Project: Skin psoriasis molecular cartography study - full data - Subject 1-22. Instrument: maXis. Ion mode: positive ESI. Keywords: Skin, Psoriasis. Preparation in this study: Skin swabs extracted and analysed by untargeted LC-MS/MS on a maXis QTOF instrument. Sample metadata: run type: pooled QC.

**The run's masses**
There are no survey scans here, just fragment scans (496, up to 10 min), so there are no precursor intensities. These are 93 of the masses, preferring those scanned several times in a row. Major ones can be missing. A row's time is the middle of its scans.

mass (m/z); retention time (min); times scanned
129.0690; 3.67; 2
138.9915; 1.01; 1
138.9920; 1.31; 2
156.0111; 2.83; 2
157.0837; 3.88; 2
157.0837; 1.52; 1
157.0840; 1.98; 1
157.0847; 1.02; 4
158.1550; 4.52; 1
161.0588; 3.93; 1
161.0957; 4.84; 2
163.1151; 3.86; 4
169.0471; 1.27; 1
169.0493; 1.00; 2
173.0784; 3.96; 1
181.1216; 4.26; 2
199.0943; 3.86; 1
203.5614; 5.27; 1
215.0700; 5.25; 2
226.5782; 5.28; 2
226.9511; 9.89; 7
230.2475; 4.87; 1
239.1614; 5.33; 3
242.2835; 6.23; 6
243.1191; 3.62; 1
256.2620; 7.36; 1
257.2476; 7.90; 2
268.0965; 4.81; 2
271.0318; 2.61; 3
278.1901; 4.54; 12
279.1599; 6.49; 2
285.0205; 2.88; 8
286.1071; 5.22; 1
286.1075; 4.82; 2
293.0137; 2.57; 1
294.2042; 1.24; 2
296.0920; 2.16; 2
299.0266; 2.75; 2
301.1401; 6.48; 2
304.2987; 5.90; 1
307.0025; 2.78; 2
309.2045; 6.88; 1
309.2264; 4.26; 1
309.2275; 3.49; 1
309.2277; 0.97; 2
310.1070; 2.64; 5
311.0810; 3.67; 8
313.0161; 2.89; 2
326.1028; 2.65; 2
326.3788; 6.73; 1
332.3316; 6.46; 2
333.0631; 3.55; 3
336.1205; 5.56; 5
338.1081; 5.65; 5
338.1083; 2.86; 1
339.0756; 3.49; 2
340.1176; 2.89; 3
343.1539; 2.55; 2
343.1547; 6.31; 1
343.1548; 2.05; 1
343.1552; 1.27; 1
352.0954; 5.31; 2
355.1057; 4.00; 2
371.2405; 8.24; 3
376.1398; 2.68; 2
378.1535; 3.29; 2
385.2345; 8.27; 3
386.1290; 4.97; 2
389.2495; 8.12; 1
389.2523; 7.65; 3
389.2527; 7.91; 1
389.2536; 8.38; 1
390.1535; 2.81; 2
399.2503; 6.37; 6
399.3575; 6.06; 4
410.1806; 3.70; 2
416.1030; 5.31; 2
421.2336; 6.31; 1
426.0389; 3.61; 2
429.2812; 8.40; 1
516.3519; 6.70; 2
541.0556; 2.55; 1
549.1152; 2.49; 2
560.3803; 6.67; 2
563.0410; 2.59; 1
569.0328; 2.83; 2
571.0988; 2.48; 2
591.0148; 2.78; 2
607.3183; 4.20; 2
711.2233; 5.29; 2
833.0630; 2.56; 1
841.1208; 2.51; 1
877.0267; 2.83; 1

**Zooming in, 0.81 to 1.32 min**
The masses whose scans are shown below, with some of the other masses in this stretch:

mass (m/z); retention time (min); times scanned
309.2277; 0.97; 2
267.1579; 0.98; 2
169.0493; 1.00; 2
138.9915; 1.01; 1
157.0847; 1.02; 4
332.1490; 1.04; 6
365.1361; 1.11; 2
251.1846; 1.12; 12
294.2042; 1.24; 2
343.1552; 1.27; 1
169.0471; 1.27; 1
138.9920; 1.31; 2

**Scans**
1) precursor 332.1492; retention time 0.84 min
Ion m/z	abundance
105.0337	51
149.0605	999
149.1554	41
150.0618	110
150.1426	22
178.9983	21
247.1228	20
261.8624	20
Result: [M+NH4]+ of C18H18O5, probably Diethylene glycol dibenzoate, O=C(OCCOCCOC(=O)c1ccccc1)c1ccccc1. This scan alone may not settle the call.
Possible structures for C18H18O5 [M+NH4]+ (probability): Diethylene glycol dibenzoate, O=C(OCCOCCOC(=O)c1ccccc1)c1ccccc1, p=73%; none of these, p=27%
Annotated peaks: m/z 149.0605 C9H9O2+ (*CCOC(=O)c1ccccc1); m/z 105.0337 C7H5O+ benzoyl

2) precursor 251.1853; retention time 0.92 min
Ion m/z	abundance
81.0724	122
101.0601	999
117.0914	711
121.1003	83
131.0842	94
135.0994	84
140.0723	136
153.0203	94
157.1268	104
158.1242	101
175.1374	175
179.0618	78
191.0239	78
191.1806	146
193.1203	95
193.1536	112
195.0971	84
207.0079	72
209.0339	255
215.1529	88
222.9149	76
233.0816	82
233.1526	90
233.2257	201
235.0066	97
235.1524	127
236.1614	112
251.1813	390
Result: Tentative composition C12H27O5+.
Annotated peaks: m/z 235.1524 C11H23O5+ (loss of CH4); m/z 131.0842 C10H11+; m/z 121.1003 C9H13+; m/z 117.0914 C6H13O2+; m/z 101.0601 C5H9O2+

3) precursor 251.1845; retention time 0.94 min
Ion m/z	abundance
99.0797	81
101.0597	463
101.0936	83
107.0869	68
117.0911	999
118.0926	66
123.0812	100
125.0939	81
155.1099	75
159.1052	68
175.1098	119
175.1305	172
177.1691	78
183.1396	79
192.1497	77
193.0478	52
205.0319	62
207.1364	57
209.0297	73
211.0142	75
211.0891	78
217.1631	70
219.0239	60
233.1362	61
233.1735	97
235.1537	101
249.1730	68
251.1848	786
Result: Tentative composition C12H27O5+.
Possible structures for C12H26O5 [M+H]+ (probability): Tetrapropylene glycol, CC(O)COC(C)COC(C)COC(C)CO, p=7%; CC(O)COC(C)COCC(C)OCC(C)O, p=4%; none of these, p=89%
Annotated peaks: m/z 251.1848 precursor; m/z 235.1537 C11H23O5+ (loss of CH4); m/z 233.1735 C12H25O4+ (loss of H2O); m/z 123.0812 C8H11O+; m/z 117.0911 C6H13O2+; m/z 101.0597 C5H9O2+; m/z 99.0797 C6H11O+

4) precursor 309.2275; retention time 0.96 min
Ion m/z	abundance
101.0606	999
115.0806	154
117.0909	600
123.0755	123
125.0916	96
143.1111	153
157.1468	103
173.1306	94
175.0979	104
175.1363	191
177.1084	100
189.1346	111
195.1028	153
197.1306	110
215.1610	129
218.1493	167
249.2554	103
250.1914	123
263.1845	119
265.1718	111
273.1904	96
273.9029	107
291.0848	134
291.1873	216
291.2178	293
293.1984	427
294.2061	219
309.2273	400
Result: Tentative composition C15H33O6+. This spectrum alone may not be enough to confirm it.

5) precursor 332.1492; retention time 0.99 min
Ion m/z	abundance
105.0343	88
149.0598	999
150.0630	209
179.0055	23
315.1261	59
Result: [M+NH4]+ of C18H18O5, probably Diethylene glycol dibenzoate, O=C(OCCOCCOC(=O)c1ccccc1)c1ccccc1. This scan alone may not settle the call.
Possible structures for C18H18O5 [M+NH4]+ (probability): Diethylene glycol dibenzoate, O=C(OCCOCCOC(=O)c1ccccc1)c1ccccc1, p=72%; none of these, p=28%
Annotated peaks: m/z 149.0598 C9H9O2+ (*CCOC(=O)c1ccccc1); m/z 105.0343 C7H5O+ benzoyl

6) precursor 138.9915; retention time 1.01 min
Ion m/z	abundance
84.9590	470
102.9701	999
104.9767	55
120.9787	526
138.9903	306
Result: Reads as calcium adduct ion (CaCH7O5+).

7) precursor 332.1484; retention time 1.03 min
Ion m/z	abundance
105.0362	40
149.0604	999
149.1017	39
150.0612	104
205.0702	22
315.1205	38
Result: Ion formula C18H22NO5+; adduct and structure open. This scan alone may not settle the call.
Annotated peaks: m/z 149.0604 C9H9O2+

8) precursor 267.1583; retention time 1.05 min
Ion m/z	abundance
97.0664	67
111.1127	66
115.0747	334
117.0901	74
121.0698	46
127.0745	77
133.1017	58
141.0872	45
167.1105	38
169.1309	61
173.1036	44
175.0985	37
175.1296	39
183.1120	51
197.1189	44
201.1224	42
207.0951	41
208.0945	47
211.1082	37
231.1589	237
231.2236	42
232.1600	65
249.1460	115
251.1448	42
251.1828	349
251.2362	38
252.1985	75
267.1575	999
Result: Likely formula C15H22O4 ([M+H]+, ion C15H23O4+).

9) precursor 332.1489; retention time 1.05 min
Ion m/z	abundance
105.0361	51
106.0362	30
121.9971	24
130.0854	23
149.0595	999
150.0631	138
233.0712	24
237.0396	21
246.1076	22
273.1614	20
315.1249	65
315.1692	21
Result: Ion formula C18H22NO5+; adduct and structure open. This scan alone may not settle the call.
Annotated peaks: m/z 315.1249 C18H19O5+ (loss of NH3); m/z 149.0595 C9H9O2+

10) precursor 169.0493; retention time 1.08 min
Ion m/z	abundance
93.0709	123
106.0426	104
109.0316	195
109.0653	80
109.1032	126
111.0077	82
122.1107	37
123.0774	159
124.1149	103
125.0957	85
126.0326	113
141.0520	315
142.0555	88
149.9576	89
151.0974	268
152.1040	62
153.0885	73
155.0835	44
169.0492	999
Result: Tentative composition C8H9O4+.

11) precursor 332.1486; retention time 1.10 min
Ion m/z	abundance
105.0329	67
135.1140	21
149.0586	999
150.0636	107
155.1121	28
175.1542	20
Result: [M+NH4]+ of C18H18O5, probably Diethylene glycol dibenzoate, O=C(OCCOCCOC(=O)c1ccccc1)c1ccccc1. This scan alone may not settle the call.
Possible structures for C18H18O5 [M+NH4]+ (probability): Diethylene glycol dibenzoate, O=C(OCCOCCOC(=O)c1ccccc1)c1ccccc1, p=73%; none of these, p=27%
Annotated peaks: m/z 149.0586 C9H9O2+ (*CCOC(=O)c1ccccc1); m/z 105.0329 C7H5O+ benzoyl

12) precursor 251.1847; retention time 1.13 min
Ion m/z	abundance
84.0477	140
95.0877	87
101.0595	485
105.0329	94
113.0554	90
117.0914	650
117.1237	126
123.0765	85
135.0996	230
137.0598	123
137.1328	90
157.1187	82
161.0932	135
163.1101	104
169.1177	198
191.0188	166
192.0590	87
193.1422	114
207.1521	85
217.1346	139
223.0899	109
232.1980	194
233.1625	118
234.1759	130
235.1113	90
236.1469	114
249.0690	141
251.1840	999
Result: Tentative composition C12H27O5+. This spectrum alone may not be enough to confirm it.

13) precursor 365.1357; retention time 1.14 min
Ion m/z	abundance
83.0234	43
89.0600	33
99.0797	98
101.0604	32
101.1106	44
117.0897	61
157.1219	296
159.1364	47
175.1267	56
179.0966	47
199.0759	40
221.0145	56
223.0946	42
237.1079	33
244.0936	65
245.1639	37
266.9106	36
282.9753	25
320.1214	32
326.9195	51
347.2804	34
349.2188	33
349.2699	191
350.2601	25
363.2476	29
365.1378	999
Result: Ion formula C20H22NaO5+; adduct and structure open. Another ion of the same compound would help confirm this.

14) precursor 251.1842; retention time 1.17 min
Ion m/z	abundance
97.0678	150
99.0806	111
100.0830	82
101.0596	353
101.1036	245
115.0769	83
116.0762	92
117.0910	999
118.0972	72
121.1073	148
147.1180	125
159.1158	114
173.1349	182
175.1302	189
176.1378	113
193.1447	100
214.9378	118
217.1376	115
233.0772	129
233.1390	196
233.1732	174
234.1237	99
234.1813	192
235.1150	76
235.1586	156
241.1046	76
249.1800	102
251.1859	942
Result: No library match. Candidate ion formulas, none certain: C12H27O5+, score 0.48. Neutral losses: H2O to 233.1732.

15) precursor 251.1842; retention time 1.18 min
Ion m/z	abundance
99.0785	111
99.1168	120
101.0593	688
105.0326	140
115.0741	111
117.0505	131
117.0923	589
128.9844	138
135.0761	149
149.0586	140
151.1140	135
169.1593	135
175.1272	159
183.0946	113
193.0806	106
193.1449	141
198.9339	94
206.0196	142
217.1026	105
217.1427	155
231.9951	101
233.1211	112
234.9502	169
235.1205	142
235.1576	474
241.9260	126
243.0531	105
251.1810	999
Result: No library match. No formula scored well. Small ions: 99.1168 C7H15+.

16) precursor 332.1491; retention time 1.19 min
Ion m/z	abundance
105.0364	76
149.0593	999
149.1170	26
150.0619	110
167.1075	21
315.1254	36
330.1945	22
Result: Tentative composition C18H22NO5+. This scan alone may not settle the call.
Annotated peaks: m/z 149.0593 C9H9O2+

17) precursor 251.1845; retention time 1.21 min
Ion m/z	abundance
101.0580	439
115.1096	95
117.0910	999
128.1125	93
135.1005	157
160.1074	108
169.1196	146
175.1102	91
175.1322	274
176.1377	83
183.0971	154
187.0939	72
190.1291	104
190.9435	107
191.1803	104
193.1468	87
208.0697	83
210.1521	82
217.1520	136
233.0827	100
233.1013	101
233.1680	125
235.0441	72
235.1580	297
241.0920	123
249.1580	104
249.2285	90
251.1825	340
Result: Tentative composition C12H27O5+.

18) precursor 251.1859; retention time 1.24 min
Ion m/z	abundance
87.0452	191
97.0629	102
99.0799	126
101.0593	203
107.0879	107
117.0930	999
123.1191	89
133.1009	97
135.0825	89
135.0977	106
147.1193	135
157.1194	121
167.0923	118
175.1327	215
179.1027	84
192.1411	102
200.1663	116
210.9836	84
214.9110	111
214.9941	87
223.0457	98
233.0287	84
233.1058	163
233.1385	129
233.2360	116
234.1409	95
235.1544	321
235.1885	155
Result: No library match. No formula scored well.

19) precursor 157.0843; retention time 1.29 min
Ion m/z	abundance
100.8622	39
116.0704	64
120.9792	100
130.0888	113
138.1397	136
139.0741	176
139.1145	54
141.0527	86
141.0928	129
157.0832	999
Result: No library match. No formula scored well. Neutral losses: H2O to 139.0741. Small ions: 116.0704 C5H10NO2+.

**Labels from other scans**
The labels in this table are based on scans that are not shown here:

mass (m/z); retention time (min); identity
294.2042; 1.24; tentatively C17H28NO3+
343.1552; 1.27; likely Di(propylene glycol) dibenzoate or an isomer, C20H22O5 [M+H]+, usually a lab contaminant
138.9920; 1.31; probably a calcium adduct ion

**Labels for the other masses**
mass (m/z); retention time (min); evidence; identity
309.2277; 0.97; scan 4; tentatively C15H33O6+
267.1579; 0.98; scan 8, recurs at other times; probably C15H22O4 [M+H]+ (perhaps background, or a peak's tail)
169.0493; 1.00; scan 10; tentatively C8H9O4+
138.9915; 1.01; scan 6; probably a calcium adduct ion
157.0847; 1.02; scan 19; unknown
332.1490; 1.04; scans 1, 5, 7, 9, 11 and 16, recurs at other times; likely Diethylene glycol dibenzoate, C18H18O5 [M+NH4]+, usually a lab contaminant (perhaps background, or a peak's tail)
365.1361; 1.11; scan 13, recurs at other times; probably C20H22NaO5+ (perhaps background, or a peak's tail)
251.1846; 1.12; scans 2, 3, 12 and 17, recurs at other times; tentatively C12H27O5+ (perhaps background, or a peak's tail)
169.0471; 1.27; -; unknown